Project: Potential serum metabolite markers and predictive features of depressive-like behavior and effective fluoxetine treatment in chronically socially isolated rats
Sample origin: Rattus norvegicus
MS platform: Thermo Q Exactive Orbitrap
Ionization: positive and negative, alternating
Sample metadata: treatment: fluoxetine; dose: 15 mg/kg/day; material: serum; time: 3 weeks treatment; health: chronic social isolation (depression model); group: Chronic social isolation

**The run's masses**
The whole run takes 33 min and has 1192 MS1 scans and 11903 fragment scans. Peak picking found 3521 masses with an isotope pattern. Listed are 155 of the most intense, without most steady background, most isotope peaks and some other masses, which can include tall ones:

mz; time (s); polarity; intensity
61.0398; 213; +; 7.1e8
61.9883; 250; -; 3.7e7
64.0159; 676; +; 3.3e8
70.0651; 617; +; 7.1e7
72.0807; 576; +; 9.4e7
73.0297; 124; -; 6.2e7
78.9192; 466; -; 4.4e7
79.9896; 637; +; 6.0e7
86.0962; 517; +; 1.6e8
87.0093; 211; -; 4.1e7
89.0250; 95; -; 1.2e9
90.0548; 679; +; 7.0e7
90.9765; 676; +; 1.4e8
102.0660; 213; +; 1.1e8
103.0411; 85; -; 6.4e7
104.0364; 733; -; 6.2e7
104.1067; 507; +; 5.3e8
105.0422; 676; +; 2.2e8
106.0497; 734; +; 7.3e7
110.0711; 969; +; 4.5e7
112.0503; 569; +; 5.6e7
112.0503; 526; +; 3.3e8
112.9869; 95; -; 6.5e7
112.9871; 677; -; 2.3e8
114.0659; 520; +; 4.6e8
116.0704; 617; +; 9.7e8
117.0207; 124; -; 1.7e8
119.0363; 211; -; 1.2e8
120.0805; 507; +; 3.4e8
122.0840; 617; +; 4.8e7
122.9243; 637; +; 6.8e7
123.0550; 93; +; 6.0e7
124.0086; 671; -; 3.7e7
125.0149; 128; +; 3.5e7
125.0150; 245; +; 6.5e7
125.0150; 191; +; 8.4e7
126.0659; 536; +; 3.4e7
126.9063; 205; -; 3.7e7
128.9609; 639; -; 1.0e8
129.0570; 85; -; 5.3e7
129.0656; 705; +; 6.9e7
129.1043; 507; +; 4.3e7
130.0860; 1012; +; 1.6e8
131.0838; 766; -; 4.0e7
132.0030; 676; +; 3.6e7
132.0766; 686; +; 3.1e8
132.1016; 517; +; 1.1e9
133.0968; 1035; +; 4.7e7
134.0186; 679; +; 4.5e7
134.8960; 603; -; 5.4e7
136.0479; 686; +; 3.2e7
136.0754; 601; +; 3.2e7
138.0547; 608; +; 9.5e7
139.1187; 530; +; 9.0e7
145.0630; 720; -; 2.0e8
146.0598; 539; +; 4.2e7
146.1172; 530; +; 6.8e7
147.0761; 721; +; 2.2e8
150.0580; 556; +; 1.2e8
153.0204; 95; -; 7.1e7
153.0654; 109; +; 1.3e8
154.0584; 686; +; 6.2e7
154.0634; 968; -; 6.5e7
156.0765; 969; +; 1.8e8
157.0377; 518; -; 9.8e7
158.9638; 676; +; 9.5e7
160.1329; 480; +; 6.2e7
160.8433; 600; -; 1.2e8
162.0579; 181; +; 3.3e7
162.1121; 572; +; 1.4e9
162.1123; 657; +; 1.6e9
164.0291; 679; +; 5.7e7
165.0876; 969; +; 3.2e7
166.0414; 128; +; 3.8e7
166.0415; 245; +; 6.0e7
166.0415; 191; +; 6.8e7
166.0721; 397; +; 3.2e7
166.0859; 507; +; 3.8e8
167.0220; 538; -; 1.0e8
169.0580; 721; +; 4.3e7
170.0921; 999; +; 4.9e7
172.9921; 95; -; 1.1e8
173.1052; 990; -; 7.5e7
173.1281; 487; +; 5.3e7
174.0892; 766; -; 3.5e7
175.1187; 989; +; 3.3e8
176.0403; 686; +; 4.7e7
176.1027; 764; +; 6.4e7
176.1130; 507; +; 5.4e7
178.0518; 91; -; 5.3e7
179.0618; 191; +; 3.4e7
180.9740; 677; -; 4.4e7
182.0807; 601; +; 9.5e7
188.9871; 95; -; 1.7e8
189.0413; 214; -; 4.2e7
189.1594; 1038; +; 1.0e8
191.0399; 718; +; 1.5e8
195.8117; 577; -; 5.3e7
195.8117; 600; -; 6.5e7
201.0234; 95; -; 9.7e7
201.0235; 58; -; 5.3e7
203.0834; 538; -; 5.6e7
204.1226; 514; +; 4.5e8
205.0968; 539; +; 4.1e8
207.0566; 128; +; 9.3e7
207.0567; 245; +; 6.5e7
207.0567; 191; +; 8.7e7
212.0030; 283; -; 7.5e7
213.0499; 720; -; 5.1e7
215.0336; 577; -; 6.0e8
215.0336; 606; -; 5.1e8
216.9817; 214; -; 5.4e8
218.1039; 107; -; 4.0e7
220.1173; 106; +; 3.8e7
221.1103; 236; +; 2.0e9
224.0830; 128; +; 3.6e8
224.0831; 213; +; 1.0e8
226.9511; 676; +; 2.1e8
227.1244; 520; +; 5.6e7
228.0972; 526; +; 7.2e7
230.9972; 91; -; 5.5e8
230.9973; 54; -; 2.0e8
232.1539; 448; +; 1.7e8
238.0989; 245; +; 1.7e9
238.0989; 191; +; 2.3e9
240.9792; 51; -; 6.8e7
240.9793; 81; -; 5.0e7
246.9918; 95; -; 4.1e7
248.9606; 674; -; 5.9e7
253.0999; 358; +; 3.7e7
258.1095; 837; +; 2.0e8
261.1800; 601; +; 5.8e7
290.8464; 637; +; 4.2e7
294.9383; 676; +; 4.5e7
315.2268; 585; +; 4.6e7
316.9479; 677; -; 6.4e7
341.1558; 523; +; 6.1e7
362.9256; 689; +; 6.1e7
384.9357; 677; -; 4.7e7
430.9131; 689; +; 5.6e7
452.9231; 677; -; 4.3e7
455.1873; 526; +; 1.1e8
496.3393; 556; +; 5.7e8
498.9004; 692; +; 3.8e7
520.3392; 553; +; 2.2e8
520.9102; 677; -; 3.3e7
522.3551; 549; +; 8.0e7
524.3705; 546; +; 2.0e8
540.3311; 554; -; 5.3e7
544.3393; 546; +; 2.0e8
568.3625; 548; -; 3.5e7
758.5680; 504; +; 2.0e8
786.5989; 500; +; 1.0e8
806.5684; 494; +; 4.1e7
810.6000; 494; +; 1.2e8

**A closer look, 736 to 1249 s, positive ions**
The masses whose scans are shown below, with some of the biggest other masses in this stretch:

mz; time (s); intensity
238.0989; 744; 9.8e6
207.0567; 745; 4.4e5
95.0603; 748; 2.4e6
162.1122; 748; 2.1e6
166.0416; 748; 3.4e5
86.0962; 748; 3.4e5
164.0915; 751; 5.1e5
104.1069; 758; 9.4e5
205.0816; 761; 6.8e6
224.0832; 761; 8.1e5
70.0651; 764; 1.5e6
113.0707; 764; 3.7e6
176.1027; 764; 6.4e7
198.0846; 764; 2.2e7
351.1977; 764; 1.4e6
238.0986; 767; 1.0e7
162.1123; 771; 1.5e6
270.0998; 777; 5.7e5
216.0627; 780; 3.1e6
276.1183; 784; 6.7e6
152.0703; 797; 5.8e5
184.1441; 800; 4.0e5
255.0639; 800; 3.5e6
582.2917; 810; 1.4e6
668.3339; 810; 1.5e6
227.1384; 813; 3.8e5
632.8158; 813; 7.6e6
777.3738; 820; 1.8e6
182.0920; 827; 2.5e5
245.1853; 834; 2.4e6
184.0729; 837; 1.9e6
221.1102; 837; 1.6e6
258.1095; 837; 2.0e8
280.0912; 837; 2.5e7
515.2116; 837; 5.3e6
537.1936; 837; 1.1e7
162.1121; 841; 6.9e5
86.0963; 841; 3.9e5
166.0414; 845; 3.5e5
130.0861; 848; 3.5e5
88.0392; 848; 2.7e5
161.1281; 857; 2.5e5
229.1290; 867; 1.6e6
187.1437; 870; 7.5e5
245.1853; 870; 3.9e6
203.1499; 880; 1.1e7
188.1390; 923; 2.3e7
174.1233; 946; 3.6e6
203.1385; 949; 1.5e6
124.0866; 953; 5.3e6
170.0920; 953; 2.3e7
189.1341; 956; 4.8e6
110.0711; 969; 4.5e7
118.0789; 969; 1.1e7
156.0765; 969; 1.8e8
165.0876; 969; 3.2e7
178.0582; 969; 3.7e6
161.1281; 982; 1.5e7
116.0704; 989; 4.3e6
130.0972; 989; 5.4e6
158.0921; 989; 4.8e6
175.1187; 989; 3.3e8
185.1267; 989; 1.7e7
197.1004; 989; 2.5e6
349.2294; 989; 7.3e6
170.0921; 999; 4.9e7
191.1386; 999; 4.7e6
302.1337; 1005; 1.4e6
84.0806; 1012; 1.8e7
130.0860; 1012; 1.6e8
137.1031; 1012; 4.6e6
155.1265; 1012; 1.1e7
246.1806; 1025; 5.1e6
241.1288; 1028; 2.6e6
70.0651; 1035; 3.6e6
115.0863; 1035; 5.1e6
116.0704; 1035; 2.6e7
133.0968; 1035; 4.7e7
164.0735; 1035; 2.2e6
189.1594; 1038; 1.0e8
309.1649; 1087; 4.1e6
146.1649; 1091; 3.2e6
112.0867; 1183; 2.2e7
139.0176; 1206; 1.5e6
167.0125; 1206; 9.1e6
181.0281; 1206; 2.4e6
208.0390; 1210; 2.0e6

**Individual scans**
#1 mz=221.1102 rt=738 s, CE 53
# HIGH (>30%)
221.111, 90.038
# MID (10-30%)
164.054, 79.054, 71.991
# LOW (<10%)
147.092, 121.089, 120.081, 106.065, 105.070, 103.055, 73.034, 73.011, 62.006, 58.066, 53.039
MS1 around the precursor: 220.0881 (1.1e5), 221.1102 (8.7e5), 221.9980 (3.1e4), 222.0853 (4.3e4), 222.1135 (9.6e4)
Neutral formula C12H16N2S ([M+H]+); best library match Xylazine, SMILES c1ccc(C)c(NC2=NCCCS2)c1C.
Peaks:
58.066 = C3H8N+
62.006 = CH4NS+
71.991 = C2H2NS+
73.011 = C3H5S+
90.038 = C3H8NS+
103.055 = C8H7+
105.070 = C8H9+ (*c1c(C)cccc1C)
106.065 = C7H8N+
120.081 = C8H10N+ (*Nc1c(C)cccc1C)
121.089 = C8H11N+•
147.092 = C9H11N2+ (C3H6S lost)
164.054 = C9H10NS+ (C3H7N lost)
221.111 = C12H17N2S+ precursor

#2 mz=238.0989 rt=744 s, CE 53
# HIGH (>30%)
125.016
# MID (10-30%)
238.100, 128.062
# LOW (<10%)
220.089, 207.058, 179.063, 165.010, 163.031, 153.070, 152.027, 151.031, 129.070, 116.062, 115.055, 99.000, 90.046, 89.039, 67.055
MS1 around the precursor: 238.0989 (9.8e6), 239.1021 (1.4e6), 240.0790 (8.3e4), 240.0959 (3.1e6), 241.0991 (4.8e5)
Neutral formula C13H16ClNO ([M+H]+); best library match Ketamine, SMILES O=C1CCCCC1(NC)c1ccccc1Cl. Stereochemistry is not determined.
Peaks:
67.055 = C5H7+
89.039 = C7H5+
99.000 = C5H4Cl+
115.055 = C9H7+
125.016 = C7H6Cl+ chlorobenzyl
128.062 = C10H8+•
129.070 = C10H9+
151.031 = C9H8Cl+ (C4H9NO lost)
152.027 = C8H7ClN+ (C5H10O lost)
163.031 = C10H8Cl+ (C3H9NO lost)
165.010 = C9H6ClO+ (C4H11N lost)
238.100 = C13H17ClNO+ precursor

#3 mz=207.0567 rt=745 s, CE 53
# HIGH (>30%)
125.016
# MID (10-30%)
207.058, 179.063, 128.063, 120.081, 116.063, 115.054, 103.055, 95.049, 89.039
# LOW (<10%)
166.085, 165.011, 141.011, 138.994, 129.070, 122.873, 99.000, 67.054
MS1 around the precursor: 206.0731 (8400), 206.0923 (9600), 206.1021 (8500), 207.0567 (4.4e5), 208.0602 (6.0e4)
Level 4: C12H12ClO+.
Peaks:
67.054 = C5H7+
89.039 = C7H5+
95.049 = C6H7O+
99.000 = C5H4Cl+
103.055 = C8H7+
115.054 = C9H7+ (C3H5ClO lost)
116.063 = C9H8+•
125.016 = C7H6Cl+ (C5H6O lost)
128.063 = C10H8+•
129.070 = C10H9+ (C2H3ClO lost)
138.994 = C7H4ClO+ (C5H8 lost)
141.011 = C7H6ClO+ (C5H6 lost)
165.011 = C9H6ClO+ (C3H6 lost)
179.063 = C11H12Cl+ (CO lost)
207.058 = C12H12ClO+ precursor

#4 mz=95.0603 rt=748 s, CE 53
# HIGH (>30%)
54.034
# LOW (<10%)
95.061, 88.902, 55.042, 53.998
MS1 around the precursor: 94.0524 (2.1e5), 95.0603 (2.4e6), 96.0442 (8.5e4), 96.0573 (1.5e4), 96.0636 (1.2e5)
Ion formula C5H7N2+; adduct and structure open.
Peaks:
54.034 = C3H4N+ (C2H3N lost)
95.061 = C5H7N2+ precursor

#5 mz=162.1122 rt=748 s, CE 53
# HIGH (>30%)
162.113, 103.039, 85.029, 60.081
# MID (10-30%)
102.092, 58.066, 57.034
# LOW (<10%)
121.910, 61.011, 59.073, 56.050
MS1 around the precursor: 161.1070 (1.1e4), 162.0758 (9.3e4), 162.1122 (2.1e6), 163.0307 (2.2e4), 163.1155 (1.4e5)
Ion formula C7H16NO3+; adduct and structure open.
Peaks:
57.034 = C3H5O+
58.066 = C3H8N+
60.081 = C3H10N+
85.029 = C4H5O2+
102.092 = C5H12NO+ (C2H4O2 lost)
103.039 = C4H7O3+ (C3H9N lost)
162.113 = C7H16NO3+ precursor

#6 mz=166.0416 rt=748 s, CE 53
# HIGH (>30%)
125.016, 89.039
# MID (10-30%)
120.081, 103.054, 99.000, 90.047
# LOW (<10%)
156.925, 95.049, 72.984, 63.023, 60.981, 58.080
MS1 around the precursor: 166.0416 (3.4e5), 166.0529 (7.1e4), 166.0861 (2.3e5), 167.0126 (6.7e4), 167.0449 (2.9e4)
Ion formula C9H9ClN+; adduct and structure open.
Peaks:
72.984 = C3H2Cl+ (C6H7N lost)
89.039 = C7H5+ (C2H4ClN lost)
90.047 = C7H6+•
99.000 = C5H4Cl+ (C4H5N lost)
103.054 = C8H7+ (CH2ClN lost)
125.016 = C7H6Cl+ (C2H3N lost)

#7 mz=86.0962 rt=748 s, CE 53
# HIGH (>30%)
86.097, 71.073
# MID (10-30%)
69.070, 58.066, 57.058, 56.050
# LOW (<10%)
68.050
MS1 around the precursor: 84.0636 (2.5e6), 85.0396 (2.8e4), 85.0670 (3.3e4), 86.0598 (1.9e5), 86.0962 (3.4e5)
Ion formula C5H12N+; adduct and structure open.
Peaks:
56.050 = C3H6N+ (C2H6 lost)
58.066 = C3H8N+ (C2H4 lost)
69.070 = C5H9+ (NH3 lost)
86.097 = C5H12N+ precursor

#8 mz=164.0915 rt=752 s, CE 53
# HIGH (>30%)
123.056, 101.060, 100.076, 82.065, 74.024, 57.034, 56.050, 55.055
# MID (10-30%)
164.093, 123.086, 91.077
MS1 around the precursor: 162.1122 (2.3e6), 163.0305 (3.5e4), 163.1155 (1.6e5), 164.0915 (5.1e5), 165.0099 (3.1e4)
Ion formula C6H14NO4+; adduct and structure open.
Peaks:
55.055 = C4H7+
56.050 = C3H6N+
57.034 = C3H5O+
74.024 = C2H4NO2+ (C4H10O2 lost)
82.065 = C5H8N+
100.076 = C5H10NO+ (CH2O2 + H2O lost)
101.060 = C5H9O2+ (CH5NO2 lost)
164.093 = C6H14NO4+ precursor

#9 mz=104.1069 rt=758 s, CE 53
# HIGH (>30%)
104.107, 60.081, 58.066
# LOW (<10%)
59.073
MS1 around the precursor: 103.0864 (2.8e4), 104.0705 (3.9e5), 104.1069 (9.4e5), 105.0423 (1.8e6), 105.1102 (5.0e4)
Ion formula C5H14NO+; adduct and structure open.
Peaks:
58.066 = C3H8N+ (C2H6O lost)
60.081 = C3H10N+ (C2H4O lost)
104.107 = C5H14NO+ precursor

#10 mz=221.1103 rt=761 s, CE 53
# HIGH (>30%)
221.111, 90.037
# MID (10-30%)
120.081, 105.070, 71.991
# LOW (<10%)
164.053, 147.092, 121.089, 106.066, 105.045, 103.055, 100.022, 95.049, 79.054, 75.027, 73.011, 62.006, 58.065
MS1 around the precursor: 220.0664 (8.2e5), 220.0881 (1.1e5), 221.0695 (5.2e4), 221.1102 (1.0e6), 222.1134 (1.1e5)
Level 2: Xylazine | C12H16N2S | [M+H]+ | Cc1cccc(C)c1NC1=NCCCS1.
Peaks:
58.065 = C3H8N+
62.006 = CH4NS+
71.991 = C2H2NS+
73.011 = C3H5S+
75.027 = C3H7S+
90.037 = C3H8NS+
100.022 = C4H6NS+ (*C1=NCCCS1)
103.055 = C8H7+
105.070 = C8H9+ (*c1c(C)cccc1C)
106.066 = C7H8N+
120.081 = C8H10N+ (*Nc1c(C)cccc1C)
121.089 = C8H11N+•
147.092 = C9H11N2+ (C3H6S lost)
164.053 = C9H10NS+ (C3H7N lost)
221.111 = C12H17N2S+ precursor

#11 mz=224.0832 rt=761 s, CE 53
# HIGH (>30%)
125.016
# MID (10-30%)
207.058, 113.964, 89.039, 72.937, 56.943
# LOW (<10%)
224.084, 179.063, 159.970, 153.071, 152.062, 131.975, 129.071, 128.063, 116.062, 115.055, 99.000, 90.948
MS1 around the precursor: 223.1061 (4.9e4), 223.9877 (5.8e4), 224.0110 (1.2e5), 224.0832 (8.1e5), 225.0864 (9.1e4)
Ion formula C12H15ClNO+; adduct and structure open. Class: Benzene and substituted derivatives.
Peaks:
89.039 = C7H5+
99.000 = C5H4Cl+
115.055 = C9H7+
125.016 = C7H6Cl+ (C5H9NO lost)
129.071 = C10H9+ (C2H6ClNO lost)
179.063 = C11H12Cl+ (CH3NO lost)
207.058 = C12H12ClO+ (NH3 lost)
224.084 = C12H15ClNO+ precursor

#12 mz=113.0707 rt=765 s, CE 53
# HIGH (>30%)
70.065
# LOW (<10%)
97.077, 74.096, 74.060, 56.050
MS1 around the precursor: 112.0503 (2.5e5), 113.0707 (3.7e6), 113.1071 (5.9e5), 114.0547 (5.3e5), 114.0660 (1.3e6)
Ion formula C5H9N2O+; adduct and structure open.
Peaks:
70.065 = C4H8N+ (HNCO lost)
74.060 = C3H8NO+ (C2HN lost)

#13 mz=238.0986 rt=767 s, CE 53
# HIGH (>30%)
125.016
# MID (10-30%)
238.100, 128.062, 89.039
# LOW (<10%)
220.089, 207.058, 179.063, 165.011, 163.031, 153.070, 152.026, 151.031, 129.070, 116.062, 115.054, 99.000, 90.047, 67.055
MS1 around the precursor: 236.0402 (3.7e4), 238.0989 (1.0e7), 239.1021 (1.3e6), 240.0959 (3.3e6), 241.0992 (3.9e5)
Putatively Ketamine (C13H16ClNO, [M+H]+): CNC1(c2ccccc2Cl)CCCCC1=O.
Peaks:
67.055 = C5H7+
89.039 = C7H5+
99.000 = C5H4Cl+
115.054 = C9H7+
125.016 = C7H6Cl+ chlorobenzyl
128.062 = C10H8+•
129.070 = C10H9+
151.031 = C9H8Cl+ (C4H9NO lost)
152.026 = C8H7ClN+ (C5H10O lost)
163.031 = C10H8Cl+ (C3H9NO lost)
165.011 = C9H6ClO+ (C4H11N lost)
238.100 = C13H17ClNO+ precursor

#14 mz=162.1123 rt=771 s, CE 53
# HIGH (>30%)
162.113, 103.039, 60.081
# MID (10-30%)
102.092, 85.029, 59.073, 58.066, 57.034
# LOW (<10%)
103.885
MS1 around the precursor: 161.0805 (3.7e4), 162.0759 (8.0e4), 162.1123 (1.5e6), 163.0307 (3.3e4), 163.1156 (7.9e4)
Ion formula C7H16NO3+; adduct and structure open.
Peaks:
57.034 = C3H5O+
58.066 = C3H8N+
60.081 = C3H10N+
85.029 = C4H5O2+
102.092 = C5H12NO+ (C2H4O2 lost)
103.039 = C4H7O3+ (C3H9N lost)
162.113 = C7H16NO3+ precursor

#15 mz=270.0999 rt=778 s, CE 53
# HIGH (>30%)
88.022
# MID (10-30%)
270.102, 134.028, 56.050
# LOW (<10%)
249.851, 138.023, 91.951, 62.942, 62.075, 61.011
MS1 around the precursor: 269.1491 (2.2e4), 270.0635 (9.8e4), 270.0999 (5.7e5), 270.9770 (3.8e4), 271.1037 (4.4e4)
Ion C9H20NO6S+, likely [M+H]+ of C9H19NO6S; structure open.
Candidates for C9H19NO6S [M+H]+, with the chance of each:
NC(CCSCC(O)C(O)C(O)CO)C(=O)O (in silico): 0.18
something else: 0.82
Peaks:
56.050 = C3H6N+
61.011 = C2H5S+
88.022 = C3H6NS+
134.028 = C4H8NO2S+
138.023 = C3H8NO3S+
270.102 = C9H20NO6S+ precursor

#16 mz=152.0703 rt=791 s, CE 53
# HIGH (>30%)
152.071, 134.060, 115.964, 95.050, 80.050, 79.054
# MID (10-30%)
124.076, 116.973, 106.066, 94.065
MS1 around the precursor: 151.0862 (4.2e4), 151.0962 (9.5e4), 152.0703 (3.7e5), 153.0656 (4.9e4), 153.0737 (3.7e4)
Ion C8H10NO2+, likely [M+H]+ of C8H9NO2; structure open.
Peaks:
79.054 = C6H7+ (C2H3NO2 lost)
80.050 = C5H6N+ (C3H4O2 lost)
94.065 = C6H8N+ (C2H2O2 lost)
95.050 = C6H7O+ (C2H3NO lost)
106.066 = C7H8N+ (CH2O2 lost)
124.076 = C7H10NO+ (CO lost)
134.060 = C8H8NO+ (H2O lost)
152.071 = C8H10NO2+ precursor

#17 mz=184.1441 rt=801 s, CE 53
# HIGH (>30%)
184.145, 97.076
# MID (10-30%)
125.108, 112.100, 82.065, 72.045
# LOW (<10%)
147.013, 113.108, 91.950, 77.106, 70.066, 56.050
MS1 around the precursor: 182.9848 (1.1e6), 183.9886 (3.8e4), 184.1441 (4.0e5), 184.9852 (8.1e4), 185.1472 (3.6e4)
Ion formula C9H18N3O+; adduct and structure open.
Peaks:
56.050 = C3H6N+
70.066 = C4H8N+
72.045 = C3H6NO+
82.065 = C5H8N+
97.076 = C5H9N2+ (C4H9NO lost)
113.108 = C6H13N2+ (C3H5NO lost)
125.108 = C7H13N2+ (C2H5NO lost)
184.145 = C9H18N3O+ precursor

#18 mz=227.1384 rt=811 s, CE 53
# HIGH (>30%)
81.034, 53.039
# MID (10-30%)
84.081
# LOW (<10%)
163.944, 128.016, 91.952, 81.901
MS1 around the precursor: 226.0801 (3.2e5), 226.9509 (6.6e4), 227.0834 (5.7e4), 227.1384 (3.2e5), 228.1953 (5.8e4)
Ion C11H19N2O3+, likely [M+H]+ of C11H18N2O3; structure open.
Candidates for C11H18N2O3 [M+H]+, with the chance of each:
2-amino-6-(furan-2-ylmethylamino)hexanoic acid, NC(CCCCNCc1ccco1)C(=O)O: 0.44
6-amino-2-(furan-2-ylmethylamino)hexanoic acid, NCCCCC(NCc1ccco1)C(=O)O: 0.10
N6-(1-Methylcycloprop-2-enecarboxamido)lysine (CpK), CC1(C(=O)NCCCCC(N)C(=O)O)C=C1: 0.07
something else: 0.39
Peaks:
53.039 = C4H5+
81.034 = C5H5O+
84.081 = C5H10N+

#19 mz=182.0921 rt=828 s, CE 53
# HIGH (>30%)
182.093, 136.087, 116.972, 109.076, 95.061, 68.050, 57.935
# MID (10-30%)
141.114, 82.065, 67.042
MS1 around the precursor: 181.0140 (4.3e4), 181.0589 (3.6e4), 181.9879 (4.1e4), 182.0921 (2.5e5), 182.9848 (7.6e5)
Ion C8H12N3O2+, likely [M+H]+ of C8H11N3O2; structure open.
Candidates for C8H11N3O2 [M+H]+, with the chance of each:
Cn1cnc2c1CC(C(=O)O)NC2: 0.08
CC1NC(C(=O)O)Cc2[nH]cnc21: 0.05
something else: 0.87
Peaks:
68.050 = C4H6N+
82.065 = C5H8N+
95.061 = C5H7N2+ (C3H5NO2 lost)
109.076 = C6H9N2+ (C2H3NO2 lost)
136.087 = C7H10N3+ (CH2O2 lost)
182.093 = C8H12N3O2+ precursor

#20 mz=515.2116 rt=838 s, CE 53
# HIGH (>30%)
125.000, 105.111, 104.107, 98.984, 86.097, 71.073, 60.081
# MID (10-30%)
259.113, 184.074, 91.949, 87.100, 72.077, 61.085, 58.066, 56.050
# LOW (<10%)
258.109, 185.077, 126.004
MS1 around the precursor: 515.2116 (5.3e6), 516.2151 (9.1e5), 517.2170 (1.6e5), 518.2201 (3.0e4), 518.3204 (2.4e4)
Ion formula C16H41N2O12P2+; adduct and structure open.
Peaks:
56.050 = C3H6N+
58.066 = C3H8N+
60.081 = C3H10N+
86.097 = C5H12N+
98.984 = H4O4P+
104.107 = C5H14NO+
125.000 = C2H6O4P+
184.074 = C5H15NO4P+

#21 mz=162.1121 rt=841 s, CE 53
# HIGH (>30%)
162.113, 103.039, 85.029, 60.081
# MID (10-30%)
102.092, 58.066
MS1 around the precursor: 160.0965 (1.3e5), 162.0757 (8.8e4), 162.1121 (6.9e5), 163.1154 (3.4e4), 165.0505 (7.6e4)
Ion formula C7H16NO3+; adduct and structure open. Class: Organonitrogen compounds.
Peaks:
58.066 = C3H8N+
60.081 = C3H10N+
85.029 = C4H5O2+
102.092 = C5H12NO+ (C2H4O2 lost)
103.039 = C4H7O3+ (C3H9N lost)
162.113 = C7H16NO3+ precursor

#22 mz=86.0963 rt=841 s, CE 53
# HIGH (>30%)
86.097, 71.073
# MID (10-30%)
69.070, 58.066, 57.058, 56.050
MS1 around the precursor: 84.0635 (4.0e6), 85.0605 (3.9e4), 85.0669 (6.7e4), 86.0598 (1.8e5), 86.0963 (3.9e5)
Ion formula C5H12N+; adduct and structure open.
Peaks:
56.050 = C3H6N+ (C2H6 lost)
58.066 = C3H8N+ (C2H4 lost)
69.070 = C5H9+ (NH3 lost)
86.097 = C5H12N+ precursor

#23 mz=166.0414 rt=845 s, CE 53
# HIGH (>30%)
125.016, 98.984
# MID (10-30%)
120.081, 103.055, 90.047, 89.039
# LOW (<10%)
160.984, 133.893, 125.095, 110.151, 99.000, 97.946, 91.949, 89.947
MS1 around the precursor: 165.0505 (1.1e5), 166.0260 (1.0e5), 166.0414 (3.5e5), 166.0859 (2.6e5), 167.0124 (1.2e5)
Ion formula C9H9ClN+; adduct and structure open. Class: Benzene and substituted derivatives.
Peaks:
89.039 = C7H5+ (C2H4ClN lost)
90.047 = C7H6+•
99.000 = C5H4Cl+ (C4H5N lost)
103.055 = C8H7+ (CH2ClN lost)
125.016 = C7H6Cl+ (C2H3N lost)

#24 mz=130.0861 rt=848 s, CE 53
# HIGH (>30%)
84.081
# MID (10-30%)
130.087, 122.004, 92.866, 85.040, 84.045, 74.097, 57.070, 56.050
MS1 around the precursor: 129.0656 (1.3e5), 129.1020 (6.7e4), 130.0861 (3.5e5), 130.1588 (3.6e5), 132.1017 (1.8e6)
Ion C6H12NO2+, likely [M+H]+ of C6H11NO2; structure open. Class: Carboxylic acids and derivatives.
Peaks:
56.050 = C3H6N+ (C3H6O2 lost)
57.070 = C4H9+ (C2H3NO2 lost)
74.097 = C4H12N+ (C2O2 lost)
84.045 = C4H6NO+ (C2H6O lost)
84.081 = C5H10N+ (CH2O2 lost)
130.087 = C6H12NO2+ precursor

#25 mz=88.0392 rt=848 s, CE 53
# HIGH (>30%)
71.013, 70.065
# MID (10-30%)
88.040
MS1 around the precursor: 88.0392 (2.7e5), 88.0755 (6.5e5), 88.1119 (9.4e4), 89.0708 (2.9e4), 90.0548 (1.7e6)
Ion formula C3H6NO2+; adduct and structure open.
Peaks:
71.013 = C3H3O2+ (NH3 lost)
88.040 = C3H6NO2+ precursor

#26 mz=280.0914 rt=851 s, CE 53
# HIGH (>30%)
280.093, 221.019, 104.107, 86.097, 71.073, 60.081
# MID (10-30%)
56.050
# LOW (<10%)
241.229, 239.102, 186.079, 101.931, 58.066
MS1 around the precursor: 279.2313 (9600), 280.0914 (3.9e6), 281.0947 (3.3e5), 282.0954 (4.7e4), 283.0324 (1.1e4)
Putatively Glycero-3-phosphocholine (C8H20NO6P, [M+Na]+): C[N+](C)(C)CCOP(=O)([O-])OCC(O)CO Regioisomers cannot be ruled out by MS2.
Peaks:
56.050 = C3H6N+
58.066 = C3H8N+ dimethyliminium
60.081 = C3H10N+ protonated trimethylamine
86.097 = C5H12N+
104.107 = C5H14NO+ choline
221.019 = C5H11NaO6P+ (*CCOP(=O)([O-])OCC(O)CO)
280.093 = C8H20NNaO6P+ precursor

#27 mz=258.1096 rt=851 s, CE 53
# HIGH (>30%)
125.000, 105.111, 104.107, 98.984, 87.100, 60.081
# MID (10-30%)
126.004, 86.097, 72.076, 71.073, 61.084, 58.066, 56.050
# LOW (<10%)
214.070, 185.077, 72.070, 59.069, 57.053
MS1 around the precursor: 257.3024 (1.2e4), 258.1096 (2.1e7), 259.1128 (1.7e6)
Elutes with scan 26, and together they fit one molecule, C8H20NO6P, as [M+Na]+ there and [M+H]+ here. That would make the ion C8H21NO6P+.
Peaks:
56.050 = C3H6N+
58.066 = C3H8N+
60.081 = C3H10N+
86.097 = C5H12N+
98.984 = H4O4P+
104.107 = C5H14NO+
125.000 = C2H6O4P+

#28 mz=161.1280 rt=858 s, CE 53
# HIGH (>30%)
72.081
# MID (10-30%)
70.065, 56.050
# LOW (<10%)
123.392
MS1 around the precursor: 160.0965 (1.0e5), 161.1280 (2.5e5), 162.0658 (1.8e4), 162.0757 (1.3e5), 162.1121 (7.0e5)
Ion formula C7H17N2O2+; adduct and structure open.
Peaks:
56.050 = C3H6N+
70.065 = C4H8N+ (C3H9NO2 lost)
72.081 = C4H10N+ (C3H7NO2 lost)

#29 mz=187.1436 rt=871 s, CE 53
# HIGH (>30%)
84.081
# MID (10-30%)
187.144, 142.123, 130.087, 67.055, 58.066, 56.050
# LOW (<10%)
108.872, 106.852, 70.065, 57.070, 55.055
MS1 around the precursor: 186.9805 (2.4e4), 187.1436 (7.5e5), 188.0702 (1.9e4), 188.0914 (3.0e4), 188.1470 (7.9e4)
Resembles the [M+H]+ spectrum of NIL (CC(N)=NCCCCC(N)C(=O)O, m/z 188.1394); the precursor differs by +CH -N. Ion C9H19N2O2+, neutral C9H18N2O2. The formula is firmer than the structure.
Peaks:
55.055 = C4H7+
56.050 = C3H6N+
57.070 = C4H9+
58.066 = C3H8N+
67.055 = C5H7+
84.081 = C5H10N+
130.087 = C6H12NO2+ (C3H7N lost)
142.123 = C8H16NO+ (CH3NO lost)
187.144 = C9H19N2O2+ precursor

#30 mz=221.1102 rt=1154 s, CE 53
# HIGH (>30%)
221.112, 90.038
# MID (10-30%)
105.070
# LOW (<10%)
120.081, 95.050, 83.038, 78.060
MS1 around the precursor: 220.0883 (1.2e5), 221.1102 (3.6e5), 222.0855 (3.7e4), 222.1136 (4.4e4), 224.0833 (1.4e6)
Tentatively Xylazine, Cc1cccc(C)c1NC1=NCCCS1 (C12H16N2S, [M+H]+).
Candidates for C12H16N2S [M+H]+, with the chance of each:
Xylazine, Cc1cccc(C)c1NC1=NCCCS1: 0.64
something else: 0.36
Peaks:
90.038 = C3H8NS+
105.070 = C8H9+
120.081 = C8H10N+
221.112 = C12H17N2S+ precursor

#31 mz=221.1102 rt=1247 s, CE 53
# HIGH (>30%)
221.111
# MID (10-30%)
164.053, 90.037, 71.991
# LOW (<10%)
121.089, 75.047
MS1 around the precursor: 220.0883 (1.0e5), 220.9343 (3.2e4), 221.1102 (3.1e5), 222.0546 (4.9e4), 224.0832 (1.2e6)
[M+H]+ of C12H16N2S, probably Xylazine, Cc1cccc(C)c1NC1=NCCCS1.
Candidates for C12H16N2S [M+H]+, with the chance of each:
Xylazine, Cc1cccc(C)c1NC1=NCCCS1: 0.77
N-(2,3-dimethylphenyl)-5,6-dihydro-4H-1,3-thiazin-2-amine, Cc1cccc(NC2=NCCCS2)c1C: 0.09
something else: 0.14
Peaks:
71.991 = C2H2NS+
90.037 = C3H8NS+
121.089 = C8H11N+•
164.053 = C9H10NS+ (C3H7N lost)
221.111 = C12H17N2S+ precursor

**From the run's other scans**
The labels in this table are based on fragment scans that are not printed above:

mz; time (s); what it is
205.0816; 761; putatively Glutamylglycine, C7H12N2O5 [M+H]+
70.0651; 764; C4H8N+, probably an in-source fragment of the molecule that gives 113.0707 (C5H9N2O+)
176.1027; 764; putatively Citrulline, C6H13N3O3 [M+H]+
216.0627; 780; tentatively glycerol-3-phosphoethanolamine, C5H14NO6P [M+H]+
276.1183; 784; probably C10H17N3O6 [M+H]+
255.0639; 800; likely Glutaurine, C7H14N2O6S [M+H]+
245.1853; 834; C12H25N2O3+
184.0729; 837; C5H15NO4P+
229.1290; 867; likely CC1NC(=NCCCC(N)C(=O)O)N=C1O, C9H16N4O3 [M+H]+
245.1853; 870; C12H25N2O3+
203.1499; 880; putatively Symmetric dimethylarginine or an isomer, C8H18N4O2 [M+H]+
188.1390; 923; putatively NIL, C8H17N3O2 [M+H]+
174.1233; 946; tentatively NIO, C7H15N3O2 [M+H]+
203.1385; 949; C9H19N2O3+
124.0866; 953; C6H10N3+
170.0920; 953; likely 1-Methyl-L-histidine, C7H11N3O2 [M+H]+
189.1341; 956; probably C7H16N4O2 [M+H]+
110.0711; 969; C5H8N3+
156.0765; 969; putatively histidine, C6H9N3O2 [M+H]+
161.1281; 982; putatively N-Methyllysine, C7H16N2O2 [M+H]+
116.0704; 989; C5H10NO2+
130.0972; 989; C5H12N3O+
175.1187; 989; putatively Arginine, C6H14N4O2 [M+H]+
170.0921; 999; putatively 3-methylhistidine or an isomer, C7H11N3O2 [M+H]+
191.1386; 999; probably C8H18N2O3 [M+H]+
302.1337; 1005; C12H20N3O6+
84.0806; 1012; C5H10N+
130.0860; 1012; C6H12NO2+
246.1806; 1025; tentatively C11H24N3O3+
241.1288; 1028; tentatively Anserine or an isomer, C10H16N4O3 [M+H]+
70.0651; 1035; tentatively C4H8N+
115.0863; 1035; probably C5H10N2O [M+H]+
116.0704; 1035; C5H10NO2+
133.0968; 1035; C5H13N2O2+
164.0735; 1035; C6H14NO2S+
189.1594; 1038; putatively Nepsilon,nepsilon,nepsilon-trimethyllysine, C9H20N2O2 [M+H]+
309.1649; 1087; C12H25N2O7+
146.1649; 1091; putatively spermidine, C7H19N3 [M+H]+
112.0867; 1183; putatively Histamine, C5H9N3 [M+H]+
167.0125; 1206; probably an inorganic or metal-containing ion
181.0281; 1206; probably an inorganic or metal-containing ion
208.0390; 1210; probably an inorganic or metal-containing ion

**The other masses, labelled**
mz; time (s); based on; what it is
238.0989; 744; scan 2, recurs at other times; putatively Ketamine, C13H16ClNO [M+H]+ (perhaps background, or a peak's tail)
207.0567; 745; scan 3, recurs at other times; C12H12ClO+ (perhaps background, or a peak's tail)
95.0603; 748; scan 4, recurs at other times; C5H7N2+ (perhaps background, or a peak's tail)
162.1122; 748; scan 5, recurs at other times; C7H16NO3+ (perhaps background, or a peak's tail)
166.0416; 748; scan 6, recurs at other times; C9H9ClN+ (perhaps background, or a peak's tail)
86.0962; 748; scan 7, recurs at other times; C5H12N+ (perhaps background, or a peak's tail)
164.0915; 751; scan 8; C6H14NO4+
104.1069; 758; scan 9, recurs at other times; C5H14NO+ (perhaps background, or a peak's tail)
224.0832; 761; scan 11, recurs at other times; C12H15ClNO+ (perhaps background, or a peak's tail)
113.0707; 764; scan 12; C5H9N2O+
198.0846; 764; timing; probably [M+Na]+ of the molecule that gives 176.1027 (putatively Citrulline)
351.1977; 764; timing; probably [2M+H]+ of the molecule that gives 176.1027 (putatively Citrulline)
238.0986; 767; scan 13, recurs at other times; putatively Ketamine, C13H16ClNO [M+H]+ (perhaps background, or a peak's tail)
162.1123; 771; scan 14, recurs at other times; C7H16NO3+ (perhaps background, or a peak's tail)
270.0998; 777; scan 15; probably C9H19NO6S [M+H]+
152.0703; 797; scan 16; probably C8H9NO2 [M+H]+
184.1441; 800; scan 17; C9H18N3O+
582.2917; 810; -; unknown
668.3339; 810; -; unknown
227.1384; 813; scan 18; probably C11H18N2O3 [M+H]+
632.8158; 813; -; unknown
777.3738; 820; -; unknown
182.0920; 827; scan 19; probably C8H11N3O2 [M+H]+
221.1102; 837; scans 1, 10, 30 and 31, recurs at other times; putatively Xylazine, C12H16N2S [M+H]+ (perhaps background, or a peak's tail)
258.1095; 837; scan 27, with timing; probably [M+H]+ of the molecule that gives 280.0912 (putatively Glycero-3-phosphocholine)
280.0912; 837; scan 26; putatively Glycero-3-phosphocholine, C8H20NO6P [M+Na]+
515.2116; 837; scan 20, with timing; probably [2M+H]+ of the molecule that gives 280.0912 (putatively Glycero-3-phosphocholine)
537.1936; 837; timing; probably [2M+Na]+ of the molecule that gives 280.0912 (putatively Glycero-3-phosphocholine)
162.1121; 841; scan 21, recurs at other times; C7H16NO3+ (perhaps background, or a peak's tail)
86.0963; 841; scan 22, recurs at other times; C5H12N+ (perhaps background, or a peak's tail)
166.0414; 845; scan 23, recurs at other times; C9H9ClN+ (perhaps background, or a peak's tail)
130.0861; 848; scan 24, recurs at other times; probably C6H11NO2 [M+H]+ (perhaps background, or a peak's tail)
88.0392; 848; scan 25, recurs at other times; C3H6NO2+ (perhaps background, or a peak's tail)
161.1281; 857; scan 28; C7H17N2O2+
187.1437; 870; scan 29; probably C9H18N2O2 [M+H]+
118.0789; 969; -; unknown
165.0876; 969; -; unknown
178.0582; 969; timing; probably [M+Na]+ of the molecule that gives 156.0765 (putatively histidine)
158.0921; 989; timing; probably [M+H-NH3]+ of the molecule that gives 175.1187 (putatively Arginine)
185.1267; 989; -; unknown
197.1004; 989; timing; probably [M+Na]+ of the molecule that gives 175.1187 (putatively Arginine)
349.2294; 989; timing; probably [2M+H]+ of the molecule that gives 175.1187 (putatively Arginine)
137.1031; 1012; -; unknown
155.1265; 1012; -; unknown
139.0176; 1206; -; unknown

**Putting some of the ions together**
- At 764 s, 3 masses probably come from one molecule, putatively Citrulline (C6H13N3O3): 176.1027 [M+H]+, 198.0846 [M+Na]+ and 351.1977 [2M+H]+.
- At 837 s, 4 masses probably come from one molecule, putatively Glycero-3-phosphocholine (C8H20NO6P): 280.0912 [M+Na]+, 258.1095 [M+H]+, 515.2116 [2M+H]+ and 537.1936 [2M+Na]+.
- At 969 s, 2 masses probably come from one molecule, putatively histidine (C6H9N3O2): 156.0765 [M+H]+ and 178.0582 [M+Na]+.
- At 989 s, 4 masses probably come from one molecule, putatively Arginine (C6H14N4O2): 175.1187 [M+H]+, 197.1004 [M+Na]+, 349.2294 [2M+H]+ and 158.0921 [M+H-NH3]+.